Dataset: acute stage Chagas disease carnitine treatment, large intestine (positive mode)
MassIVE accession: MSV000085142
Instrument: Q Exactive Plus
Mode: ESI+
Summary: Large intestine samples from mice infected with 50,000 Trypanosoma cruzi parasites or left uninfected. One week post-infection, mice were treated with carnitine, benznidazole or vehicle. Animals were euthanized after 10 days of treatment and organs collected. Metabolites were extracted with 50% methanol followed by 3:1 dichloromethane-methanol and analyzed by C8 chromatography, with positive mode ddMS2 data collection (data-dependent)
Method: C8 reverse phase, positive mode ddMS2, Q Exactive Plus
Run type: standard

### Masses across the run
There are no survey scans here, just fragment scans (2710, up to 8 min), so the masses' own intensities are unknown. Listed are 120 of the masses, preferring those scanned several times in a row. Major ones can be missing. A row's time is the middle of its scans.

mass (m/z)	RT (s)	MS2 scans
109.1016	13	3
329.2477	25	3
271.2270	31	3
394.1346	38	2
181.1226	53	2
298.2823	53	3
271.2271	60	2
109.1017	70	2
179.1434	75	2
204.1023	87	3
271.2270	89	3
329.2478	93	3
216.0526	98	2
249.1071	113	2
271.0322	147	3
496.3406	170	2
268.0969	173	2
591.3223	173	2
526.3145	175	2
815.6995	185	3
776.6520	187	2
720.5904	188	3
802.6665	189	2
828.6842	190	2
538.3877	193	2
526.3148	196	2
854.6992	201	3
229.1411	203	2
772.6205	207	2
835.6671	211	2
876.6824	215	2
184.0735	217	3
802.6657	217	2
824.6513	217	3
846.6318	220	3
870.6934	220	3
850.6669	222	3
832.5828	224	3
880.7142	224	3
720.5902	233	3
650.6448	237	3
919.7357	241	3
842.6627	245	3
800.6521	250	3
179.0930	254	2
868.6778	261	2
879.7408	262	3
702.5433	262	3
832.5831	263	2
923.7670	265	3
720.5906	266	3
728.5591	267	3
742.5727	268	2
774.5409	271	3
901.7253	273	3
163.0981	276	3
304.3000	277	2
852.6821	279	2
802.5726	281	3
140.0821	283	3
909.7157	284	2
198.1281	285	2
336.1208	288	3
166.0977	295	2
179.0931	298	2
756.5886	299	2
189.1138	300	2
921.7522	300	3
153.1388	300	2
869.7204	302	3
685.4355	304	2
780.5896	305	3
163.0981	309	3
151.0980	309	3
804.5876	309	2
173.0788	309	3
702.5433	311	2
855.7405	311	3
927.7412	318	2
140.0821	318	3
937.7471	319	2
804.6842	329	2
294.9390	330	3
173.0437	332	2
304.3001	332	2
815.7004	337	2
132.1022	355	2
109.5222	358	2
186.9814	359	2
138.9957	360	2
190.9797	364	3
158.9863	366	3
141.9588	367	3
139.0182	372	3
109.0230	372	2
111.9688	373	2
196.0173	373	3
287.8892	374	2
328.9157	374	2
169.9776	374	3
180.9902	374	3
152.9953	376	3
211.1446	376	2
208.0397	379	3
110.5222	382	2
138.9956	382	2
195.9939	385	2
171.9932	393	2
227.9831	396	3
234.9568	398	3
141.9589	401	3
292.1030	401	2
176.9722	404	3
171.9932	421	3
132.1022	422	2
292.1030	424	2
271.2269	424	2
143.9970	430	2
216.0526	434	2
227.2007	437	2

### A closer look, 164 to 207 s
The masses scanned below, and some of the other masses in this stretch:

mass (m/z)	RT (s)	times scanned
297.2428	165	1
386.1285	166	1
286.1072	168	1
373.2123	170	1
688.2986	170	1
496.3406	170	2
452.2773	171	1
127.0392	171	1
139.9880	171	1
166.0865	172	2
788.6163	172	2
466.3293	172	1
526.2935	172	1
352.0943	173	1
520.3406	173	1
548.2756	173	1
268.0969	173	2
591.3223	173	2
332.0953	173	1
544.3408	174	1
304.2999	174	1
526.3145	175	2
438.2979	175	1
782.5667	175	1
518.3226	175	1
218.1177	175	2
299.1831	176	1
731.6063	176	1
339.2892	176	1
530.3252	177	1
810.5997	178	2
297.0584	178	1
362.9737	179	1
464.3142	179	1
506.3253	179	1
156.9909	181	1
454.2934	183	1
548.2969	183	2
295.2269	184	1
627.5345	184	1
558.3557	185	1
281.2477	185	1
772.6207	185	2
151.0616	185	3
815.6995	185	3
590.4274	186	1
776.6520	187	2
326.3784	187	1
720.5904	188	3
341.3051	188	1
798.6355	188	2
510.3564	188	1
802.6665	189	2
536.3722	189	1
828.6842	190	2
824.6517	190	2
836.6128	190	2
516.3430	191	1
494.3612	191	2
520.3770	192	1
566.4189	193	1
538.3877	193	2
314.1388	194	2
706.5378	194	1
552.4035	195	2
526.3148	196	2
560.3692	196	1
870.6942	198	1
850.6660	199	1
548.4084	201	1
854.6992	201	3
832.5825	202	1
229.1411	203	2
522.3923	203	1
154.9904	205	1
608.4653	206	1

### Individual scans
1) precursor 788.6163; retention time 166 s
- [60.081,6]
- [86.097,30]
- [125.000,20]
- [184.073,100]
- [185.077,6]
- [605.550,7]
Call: phosphatidylcholine; PC 36:1; C44H86NO8P; [M+H]+.
Assigned peaks:
- 184.073 C5H15NO4P+
- 125.000 C2H6O4P+
- 86.097 C5H12N+
- 60.081 C3H10N+

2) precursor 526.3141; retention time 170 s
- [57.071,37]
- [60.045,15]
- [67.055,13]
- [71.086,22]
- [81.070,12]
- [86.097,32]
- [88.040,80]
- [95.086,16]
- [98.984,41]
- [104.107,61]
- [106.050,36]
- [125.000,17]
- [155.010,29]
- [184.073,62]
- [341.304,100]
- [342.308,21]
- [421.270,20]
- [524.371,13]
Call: Ion formula probably C24H49NO9P+. Class: Glycerophospholipids.
Assigned peaks:
- 184.073 C5H15NO4P+
- 155.010 C3H8O5P+
- 125.000 C2H6O4P+
- 106.050 C3H8NO3+
- 104.107 C5H14NO+
- 98.984 H4O4P+
- 95.086 C7H11+
- 88.040 C3H6NO2+
- 86.097 C5H12N+
- 81.070 C6H9+
- 71.086 C5H11+
- 67.055 C5H7+
- 60.045 C2H6NO+
- 57.071 C4H9+

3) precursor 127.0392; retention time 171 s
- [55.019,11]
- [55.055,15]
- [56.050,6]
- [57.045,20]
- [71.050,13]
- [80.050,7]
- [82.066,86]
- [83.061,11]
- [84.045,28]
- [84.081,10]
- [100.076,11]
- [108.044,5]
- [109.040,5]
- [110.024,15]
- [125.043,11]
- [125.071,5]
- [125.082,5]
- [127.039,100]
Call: Low-mass fragments fit 71.050 C4H7O+, 57.045 C2H5N2+. No confident formula. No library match.

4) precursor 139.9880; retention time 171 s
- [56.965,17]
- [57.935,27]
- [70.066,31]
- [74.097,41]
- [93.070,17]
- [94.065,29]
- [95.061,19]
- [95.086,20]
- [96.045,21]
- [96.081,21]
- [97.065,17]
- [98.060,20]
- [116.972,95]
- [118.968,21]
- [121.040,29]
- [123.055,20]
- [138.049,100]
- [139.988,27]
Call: Reads as inorganic or metal-containing ion. This scan alone may not settle the call.

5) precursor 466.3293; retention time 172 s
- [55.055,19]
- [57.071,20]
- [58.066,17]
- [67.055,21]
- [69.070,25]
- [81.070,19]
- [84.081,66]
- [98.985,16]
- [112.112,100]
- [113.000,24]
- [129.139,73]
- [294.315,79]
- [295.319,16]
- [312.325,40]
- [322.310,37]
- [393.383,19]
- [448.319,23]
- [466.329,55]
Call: Probably LPE O-18:1, C23H48NO6P, as [M+H]+. This scan alone may not settle the call.
Assigned peaks:
- 466.329 precursor
- 448.319 C23H47NO5P+ (H2O lost)
- 113.000 CH6O4P+
- 112.112 C7H14N+
- 98.985 H4O4P+
- 84.081 C5H10N+
- 81.070 C6H9+
- 69.070 C5H9+
- 67.055 C5H7+
- 58.066 C3H8N+
- 57.071 C4H9+
- 55.055 C4H7+

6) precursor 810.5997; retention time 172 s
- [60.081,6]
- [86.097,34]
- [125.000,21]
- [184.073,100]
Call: Ion C46H85NO8P+, likely [M+H]+ of C46H84NO8P; structure open. Class: Glycerophospholipids.
Assigned peaks:
- 184.073 C5H15NO4P+
- 125.000 C2H6O4P+
- 86.097 C5H12N+
- 60.081 C3H10N+

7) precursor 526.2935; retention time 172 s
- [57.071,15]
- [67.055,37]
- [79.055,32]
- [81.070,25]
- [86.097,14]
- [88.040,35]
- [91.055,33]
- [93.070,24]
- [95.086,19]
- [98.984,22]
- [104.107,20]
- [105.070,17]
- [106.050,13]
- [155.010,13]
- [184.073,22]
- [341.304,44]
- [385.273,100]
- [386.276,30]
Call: Ion formula probably C27H45NO7P+.
Assigned peaks:
- 184.073 C5H15NO4P+
- 155.010 C3H8O5P+
- 106.050 C3H8NO3+
- 105.070 C8H9+
- 104.107 C5H14NO+
- 98.984 H4O4P+
- 95.086 C7H11+
- 93.070 C7H9+
- 91.055 C7H7+
- 88.040 C3H6NO2+
- 86.097 C5H12N+
- 81.070 C6H9+
- 79.055 C6H7+
- 67.055 C5H7+
- 57.071 C4H9+

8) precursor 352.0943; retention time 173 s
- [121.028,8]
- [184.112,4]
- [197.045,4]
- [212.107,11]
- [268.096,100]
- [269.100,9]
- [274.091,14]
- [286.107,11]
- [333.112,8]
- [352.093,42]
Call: Ion formula probably C18H19KNO4+.

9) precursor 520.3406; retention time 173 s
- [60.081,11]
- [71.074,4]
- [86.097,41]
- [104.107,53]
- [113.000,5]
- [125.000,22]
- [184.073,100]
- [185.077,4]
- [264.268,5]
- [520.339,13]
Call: Level 3: LPC 18:2 | C26H50NO7P | [M+H]+. Double-bond position and branching are not determined.
Assigned peaks:
- 520.339 precursor
- 184.073 C5H15NO4P+
- 125.000 C2H6O4P+
- 113.000 CH6O4P+
- 104.107 C5H14NO+
- 86.097 C5H12N+
- 60.081 C3H10N+

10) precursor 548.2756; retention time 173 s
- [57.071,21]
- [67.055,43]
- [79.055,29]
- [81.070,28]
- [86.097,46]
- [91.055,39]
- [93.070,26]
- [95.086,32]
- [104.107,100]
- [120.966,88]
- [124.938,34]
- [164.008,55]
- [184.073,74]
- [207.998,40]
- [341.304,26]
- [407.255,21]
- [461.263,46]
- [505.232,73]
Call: Ion formula probably C27H44NNaO7P+. Class: Glycerophospholipids. This scan alone may not settle the call.
Assigned peaks:
- 207.998 C3H8NNaO6P+
- 164.008 C2H8NNaO4P+
- 104.107 C5H14NO+
- 95.086 C7H11+
- 93.070 C7H9+
- 91.055 C7H7+
- 86.097 C5H12N+
- 81.070 C6H9+
- 79.055 C6H7+
- 67.055 C5H7+
- 57.071 C4H9+

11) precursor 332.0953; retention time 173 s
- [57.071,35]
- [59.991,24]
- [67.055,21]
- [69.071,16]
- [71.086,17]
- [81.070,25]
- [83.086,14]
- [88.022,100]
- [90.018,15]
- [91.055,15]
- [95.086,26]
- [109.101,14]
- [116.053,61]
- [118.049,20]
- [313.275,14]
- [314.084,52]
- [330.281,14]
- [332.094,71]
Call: Ion C11H19NNaO9+, likely [M+Na]+ of C11H19NO9; structure open.

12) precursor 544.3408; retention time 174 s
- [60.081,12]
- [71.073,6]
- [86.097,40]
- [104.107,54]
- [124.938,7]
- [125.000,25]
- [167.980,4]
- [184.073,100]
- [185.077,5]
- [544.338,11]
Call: Tentatively the lipid LPC 20:4 (C28H50NO7P, [M+H]+).
Assigned peaks:
- 544.338 precursor
- 184.073 C5H15NO4P+
- 125.000 C2H6O4P+
- 104.107 C5H14NO+
- 86.097 C5H12N+
- 60.081 C3H10N+

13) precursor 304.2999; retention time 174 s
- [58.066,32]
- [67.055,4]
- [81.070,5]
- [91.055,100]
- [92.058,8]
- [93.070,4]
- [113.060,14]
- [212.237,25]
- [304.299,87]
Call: [M]+ of C21H38N: Benzododecinium, CCCCCCCCCCCC[N+](C)(C)Cc1ccccc1, or an isomer much like it. Class: Benzene and substituted derivatives.
Assigned peaks:
- 304.299 precursor
- 212.237 C14H30N+ (C7H8 lost)
- 93.070 C7H9+
- 91.055 C7H7+
- 81.070 C6H9+
- 67.055 C5H7+
- 58.066 C3H8N+
Structure candidates for C21H38N [M]+, most likely first:
- Benzododecinium, CCCCCCCCCCCC[N+](C)(C)Cc1ccccc1: 0.46
- something else: 0.54

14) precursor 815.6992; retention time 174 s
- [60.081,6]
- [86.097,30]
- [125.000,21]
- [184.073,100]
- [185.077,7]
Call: Level 3: SM 42:1;O2 | C47H95N2O6P | [M+H]+.
Assigned peaks:
- 184.073 C5H15NO4P+
- 125.000 C2H6O4P+
- 86.097 C5H12N+
- 60.081 C3H10N+

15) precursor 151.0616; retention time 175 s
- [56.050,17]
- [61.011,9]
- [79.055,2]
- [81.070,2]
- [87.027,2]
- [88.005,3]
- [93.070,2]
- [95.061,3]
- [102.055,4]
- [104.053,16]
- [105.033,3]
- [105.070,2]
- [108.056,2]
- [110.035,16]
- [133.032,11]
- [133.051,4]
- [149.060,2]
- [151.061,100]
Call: Composition C6H7N4O+; not identified further.

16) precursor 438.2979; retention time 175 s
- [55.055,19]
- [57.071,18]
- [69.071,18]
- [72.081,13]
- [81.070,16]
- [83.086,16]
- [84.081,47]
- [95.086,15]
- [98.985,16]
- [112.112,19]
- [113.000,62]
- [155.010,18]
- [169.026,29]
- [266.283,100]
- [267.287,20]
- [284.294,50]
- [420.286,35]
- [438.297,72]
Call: Composition C21H45NO6P+; not identified further.
Assigned peaks:
- 438.297 precursor
- 169.026 C4H10O5P+
- 155.010 C3H8O5P+
- 113.000 CH6O4P+
- 112.112 C7H14N+
- 98.985 H4O4P+
- 95.086 C7H11+
- 84.081 C5H10N+
- 83.086 C6H11+
- 81.070 C6H9+
- 72.081 C4H10N+
- 69.071 C5H9+
- 57.071 C4H9+
- 55.055 C4H7+

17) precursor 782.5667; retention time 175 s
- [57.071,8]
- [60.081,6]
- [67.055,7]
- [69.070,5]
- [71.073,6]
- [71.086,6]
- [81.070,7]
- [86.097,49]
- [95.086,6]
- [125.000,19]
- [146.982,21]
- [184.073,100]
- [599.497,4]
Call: Composition C42H82NNaO8P+; not identified further. Class: Glycerophospholipids.
Assigned peaks:
- 146.982 C2H5NaO4P+
- 95.086 C7H11+
- 86.097 C5H12N+
- 81.070 C6H9+
- 71.086 C5H11+
- 69.070 C5H9+
- 67.055 C5H7+
- 60.081 C3H10N+
- 57.071 C4H9+

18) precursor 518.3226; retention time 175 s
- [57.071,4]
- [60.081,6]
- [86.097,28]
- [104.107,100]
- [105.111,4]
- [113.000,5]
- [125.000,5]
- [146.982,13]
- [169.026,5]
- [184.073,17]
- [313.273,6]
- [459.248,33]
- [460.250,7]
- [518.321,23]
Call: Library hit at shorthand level: LPC 16:0 | C24H50NO7P | [M+Na]+. Class: lysophosphatidylcholine.
Assigned peaks:
- 518.321 precursor
- 459.248 C21H41NaO7P+ (C3H9N lost)
- 146.982 C2H5NaO4P+
- 104.107 C5H14NO+
- 86.097 C5H12N+
- 60.081 C3H10N+
- 57.071 C4H9+

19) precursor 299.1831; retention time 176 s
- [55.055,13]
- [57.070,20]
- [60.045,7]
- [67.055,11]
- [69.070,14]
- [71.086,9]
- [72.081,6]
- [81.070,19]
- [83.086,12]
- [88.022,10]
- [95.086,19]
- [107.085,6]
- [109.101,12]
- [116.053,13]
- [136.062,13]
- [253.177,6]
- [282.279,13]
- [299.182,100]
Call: Precursor loses CH2O2 to 253.177. Tentative formulas, best first: C12H23N6O3+ 0.65. If right, neutral C12H22N6O3, [M+H]+. Assuming C12H23N6O3+: fragment formulas: 253.177 C11H21N6O+, 136.062 C5H6N5+, 109.101 C8H13+, 107.085 C8H11+, 95.086 C7H11+, 83.086 C6H11+, 81.070 C6H9+, 72.081 C4H10N+, 71.086 C5H11+, 69.070 C5H9+, 67.055 C5H7+, 60.045 C2H6NO+, 57.070 C4H9+, 55.055 C4H7+. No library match.

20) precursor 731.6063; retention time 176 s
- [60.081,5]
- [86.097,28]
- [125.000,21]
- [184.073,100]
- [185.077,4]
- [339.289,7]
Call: Level 3: SM 36:1;O2 | C41H83N2O6P | [M+H]+.
Assigned peaks:
- 184.073 C5H15NO4P+
- 125.000 C2H6O4P+
- 86.097 C5H12N+
- 60.081 C3H10N+

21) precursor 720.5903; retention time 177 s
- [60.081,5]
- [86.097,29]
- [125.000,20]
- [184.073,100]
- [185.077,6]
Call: Level 3: PC O-32:0 | C40H82NO7P | [M+H]+.
Assigned peaks:
- 184.073 C5H15NO4P+
- 125.000 C2H6O4P+
- 86.097 C5H12N+
- 60.081 C3H10N+

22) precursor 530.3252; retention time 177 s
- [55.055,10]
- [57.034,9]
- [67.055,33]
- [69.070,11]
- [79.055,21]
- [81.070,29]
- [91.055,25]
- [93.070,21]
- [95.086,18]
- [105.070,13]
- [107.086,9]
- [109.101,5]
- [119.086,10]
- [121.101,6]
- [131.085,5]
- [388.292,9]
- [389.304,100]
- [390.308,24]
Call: lysophosphatidylethanolamine; LPE 22:4; C27H48NO7P; [M+H]+. Double-bond position and branching are not determined.
Assigned peaks:
- 131.085 C10H11+
- 121.101 C9H13+
- 119.086 C9H11+
- 109.101 C8H13+
- 107.086 C8H11+
- 105.070 C8H9+
- 95.086 C7H11+
- 93.070 C7H9+
- 91.055 C7H7+
- 81.070 C6H9+
- 79.055 C6H7+
- 69.070 C5H9+
- 67.055 C5H7+
- 57.034 C3H5O+
- 55.055 C4H7+

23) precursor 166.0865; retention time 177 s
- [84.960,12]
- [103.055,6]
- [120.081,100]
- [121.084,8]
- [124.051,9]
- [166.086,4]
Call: [M+H]+ of C9H11NO2; best candidate, uncertain: Phenylalanine, NC(Cc1ccccc1)C(=O)O.
Assigned peaks:
- 166.086 precursor
- 120.081 C8H10N+ (CH2O2 lost)
- 103.055 C8H7+ (CH5NO2 lost)
Structure candidates for C9H11NO2 [M+H]+, most likely first:
- Phenylalanine, NC(Cc1ccccc1)C(=O)O: 0.54
- something else: 0.46

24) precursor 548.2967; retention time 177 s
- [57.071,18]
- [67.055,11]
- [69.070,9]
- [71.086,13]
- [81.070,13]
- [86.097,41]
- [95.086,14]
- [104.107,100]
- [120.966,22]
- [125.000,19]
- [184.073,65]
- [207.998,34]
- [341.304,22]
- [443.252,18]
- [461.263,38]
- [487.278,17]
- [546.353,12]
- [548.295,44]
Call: Probably LPS 18:0, C24H48NO9P, as [M+Na]+.
Assigned peaks:
- 548.295 precursor
- 207.998 C3H8NNaO6P+
- 104.107 C5H14NO+
- 95.086 C7H11+
- 86.097 C5H12N+
- 81.070 C6H9+
- 71.086 C5H11+
- 69.070 C5H9+
- 67.055 C5H7+
- 57.071 C4H9+

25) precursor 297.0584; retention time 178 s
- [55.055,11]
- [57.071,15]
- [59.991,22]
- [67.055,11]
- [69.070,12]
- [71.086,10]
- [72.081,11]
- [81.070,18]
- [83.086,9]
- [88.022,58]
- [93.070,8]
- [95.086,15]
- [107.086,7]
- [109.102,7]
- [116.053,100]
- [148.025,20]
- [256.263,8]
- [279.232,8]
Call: Low-mass fragments fit 95.086 C7H11+, 93.070 C7H9+, 83.086 C6H11+, 81.070 C6H9+, 72.081 C4H10N+, 71.086 C5H11+, 69.070 C5H9+, 67.055 C5H7+. No confident formula. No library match.

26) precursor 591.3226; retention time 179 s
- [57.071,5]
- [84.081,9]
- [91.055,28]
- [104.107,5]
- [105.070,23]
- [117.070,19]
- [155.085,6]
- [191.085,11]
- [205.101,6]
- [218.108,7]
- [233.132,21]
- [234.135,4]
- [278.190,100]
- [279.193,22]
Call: Ion formula probably C38H43N2O4+.

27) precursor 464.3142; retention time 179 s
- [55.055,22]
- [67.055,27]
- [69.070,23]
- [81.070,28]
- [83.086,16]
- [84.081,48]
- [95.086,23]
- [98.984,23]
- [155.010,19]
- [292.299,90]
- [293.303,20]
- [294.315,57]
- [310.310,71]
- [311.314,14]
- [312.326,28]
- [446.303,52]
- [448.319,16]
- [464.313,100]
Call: Composition C23H47NO6P+; not identified further. Class: Glycerophospholipids.
Assigned peaks:
- 464.313 precursor
- 446.303 C23H45NO5P+ (H2O lost)
- 155.010 C3H8O5P+
- 98.984 H4O4P+
- 95.086 C7H11+
- 84.081 C5H10N+
- 83.086 C6H11+
- 81.070 C6H9+
- 69.070 C5H9+
- 67.055 C5H7+
- 55.055 C4H7+

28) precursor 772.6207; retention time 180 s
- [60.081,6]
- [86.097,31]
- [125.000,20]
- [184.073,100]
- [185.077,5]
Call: [M+H]+ of PC O-36:2, C44H86NO7P (rule-based lipid annotation).
Assigned peaks:
- 184.073 C5H15NO4P+
- 125.000 C2H6O4P+
- 86.097 C5H12N+
- 60.081 C3H10N+

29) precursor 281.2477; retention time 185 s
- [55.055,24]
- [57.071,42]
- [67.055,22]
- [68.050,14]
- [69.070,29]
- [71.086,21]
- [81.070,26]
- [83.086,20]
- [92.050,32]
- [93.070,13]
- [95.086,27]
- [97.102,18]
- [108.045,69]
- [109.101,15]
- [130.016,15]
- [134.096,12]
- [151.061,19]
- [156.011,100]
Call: Composition C18H33O2+; not identified further.
Assigned peaks:
- 109.101 C8H13+ (C10H20O2 lost)
- 97.102 C7H13+ (C11H20O2 lost)
- 95.086 C7H11+ (C11H22O2 lost)
- 93.070 C7H9+ (C11H24O2 lost)
- 83.086 C6H11+ (C12H22O2 lost)
- 81.070 C6H9+
- 71.086 C5H11+
- 69.070 C5H9+
- 67.055 C5H7+
- 57.071 C4H9+
- 55.055 C4H7+

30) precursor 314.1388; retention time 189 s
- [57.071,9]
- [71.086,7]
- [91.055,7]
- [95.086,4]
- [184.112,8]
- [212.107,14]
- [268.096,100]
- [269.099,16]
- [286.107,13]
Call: [M+H]+ of C18H19NO4; best candidate, uncertain: Coumarin 314, CCOC(=O)c1cc2cc3c4c(c2oc1=O)CCCN4CCC3.

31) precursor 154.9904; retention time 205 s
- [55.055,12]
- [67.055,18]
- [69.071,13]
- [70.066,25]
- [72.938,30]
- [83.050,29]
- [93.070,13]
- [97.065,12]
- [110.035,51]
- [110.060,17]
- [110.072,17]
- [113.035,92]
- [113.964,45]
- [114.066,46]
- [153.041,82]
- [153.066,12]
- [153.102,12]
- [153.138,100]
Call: No confident formula. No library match.

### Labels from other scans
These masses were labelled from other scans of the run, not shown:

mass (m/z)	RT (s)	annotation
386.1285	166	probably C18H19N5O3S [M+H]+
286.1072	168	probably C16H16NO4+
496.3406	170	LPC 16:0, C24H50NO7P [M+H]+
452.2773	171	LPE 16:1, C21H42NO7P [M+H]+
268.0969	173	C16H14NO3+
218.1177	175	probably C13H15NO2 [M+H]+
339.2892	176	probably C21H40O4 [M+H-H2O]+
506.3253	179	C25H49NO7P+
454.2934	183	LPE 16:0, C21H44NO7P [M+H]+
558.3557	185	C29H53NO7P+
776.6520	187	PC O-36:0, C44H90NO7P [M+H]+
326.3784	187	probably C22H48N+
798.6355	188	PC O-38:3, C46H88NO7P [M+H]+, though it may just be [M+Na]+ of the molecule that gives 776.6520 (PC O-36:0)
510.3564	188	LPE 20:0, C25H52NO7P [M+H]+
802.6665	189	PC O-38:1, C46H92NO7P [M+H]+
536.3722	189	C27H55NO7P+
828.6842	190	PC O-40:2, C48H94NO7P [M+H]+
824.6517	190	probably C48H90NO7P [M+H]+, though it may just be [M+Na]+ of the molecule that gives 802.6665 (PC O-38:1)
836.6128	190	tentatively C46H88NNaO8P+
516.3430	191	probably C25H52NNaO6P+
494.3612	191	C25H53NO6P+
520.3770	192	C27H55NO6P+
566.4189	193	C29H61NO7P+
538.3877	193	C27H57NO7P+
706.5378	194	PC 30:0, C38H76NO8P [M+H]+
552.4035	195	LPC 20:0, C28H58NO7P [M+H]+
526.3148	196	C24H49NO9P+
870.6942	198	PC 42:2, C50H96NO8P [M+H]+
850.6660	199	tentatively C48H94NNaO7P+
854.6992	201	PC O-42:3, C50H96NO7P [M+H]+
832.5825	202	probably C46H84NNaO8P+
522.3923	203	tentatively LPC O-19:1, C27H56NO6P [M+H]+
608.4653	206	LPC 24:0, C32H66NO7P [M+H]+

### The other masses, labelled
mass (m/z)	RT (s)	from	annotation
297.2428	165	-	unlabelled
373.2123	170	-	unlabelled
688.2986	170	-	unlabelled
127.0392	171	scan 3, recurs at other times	unlabelled (perhaps background, or a peak's tail)
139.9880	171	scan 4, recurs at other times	probably an inorganic or metal-containing ion (perhaps background, or a peak's tail)
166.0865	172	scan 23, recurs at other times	tentatively Phenylalanine, C9H11NO2 [M+H]+ (perhaps background, or a peak's tail)
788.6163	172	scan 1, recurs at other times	PC 36:1, C44H86NO8P [M+H]+ (perhaps background, or a peak's tail)
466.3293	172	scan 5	likely LPE O-18:1, C23H48NO6P [M+H]+
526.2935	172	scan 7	tentatively C27H45NO7P+
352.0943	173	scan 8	tentatively C18H19KNO4+
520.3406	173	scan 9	LPC 18:2, C26H50NO7P [M+H]+
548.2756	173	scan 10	tentatively C27H44NNaO7P+
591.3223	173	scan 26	tentatively C38H43N2O4+
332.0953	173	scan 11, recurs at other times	probably C11H19NO9 [M+Na]+ (perhaps background, or a peak's tail)
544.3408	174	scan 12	tentatively LPC 20:4, C28H50NO7P [M+H]+
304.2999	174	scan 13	Benzododecinium or an isomer, C21H38N [M]+, usually a lab contaminant
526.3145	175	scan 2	tentatively C24H49NO9P+
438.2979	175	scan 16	C21H45NO6P+
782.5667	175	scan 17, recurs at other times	C42H82NNaO8P+ (perhaps background, or a peak's tail)
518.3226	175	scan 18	putatively LPC 16:0, C24H50NO7P [M+Na]+
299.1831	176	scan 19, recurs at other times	unlabelled (perhaps background, or a peak's tail)
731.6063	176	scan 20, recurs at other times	SM 36:1;O2, C41H83N2O6P [M+H]+ (perhaps background, or a peak's tail)
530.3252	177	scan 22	LPE 22:4, C27H48NO7P [M+H]+
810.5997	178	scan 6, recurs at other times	probably C46H84NO8P [M+H]+ (perhaps background, or a peak's tail)
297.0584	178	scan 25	unlabelled
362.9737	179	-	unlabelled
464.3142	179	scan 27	C23H47NO6P+
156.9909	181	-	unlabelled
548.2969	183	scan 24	likely LPS 18:0, C24H48NO9P [M+Na]+
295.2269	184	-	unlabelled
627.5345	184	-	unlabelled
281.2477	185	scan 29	C18H33O2+
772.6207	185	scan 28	PC O-36:2, C44H86NO7P [M+H]+
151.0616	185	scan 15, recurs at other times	probably C6H7N4O+ (perhaps background, or a peak's tail)
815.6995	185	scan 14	SM 42:1;O2, C47H95N2O6P [M+H]+
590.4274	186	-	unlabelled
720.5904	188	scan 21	PC O-32:0, C40H82NO7P [M+H]+
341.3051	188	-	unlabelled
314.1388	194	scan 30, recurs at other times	tentatively Coumarin 314, C18H19NO4 [M+H]+, usually a lab contaminant (perhaps background, or a peak's tail)
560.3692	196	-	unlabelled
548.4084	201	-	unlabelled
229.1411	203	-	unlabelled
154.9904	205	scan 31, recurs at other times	unlabelled (perhaps background, or a peak's tail)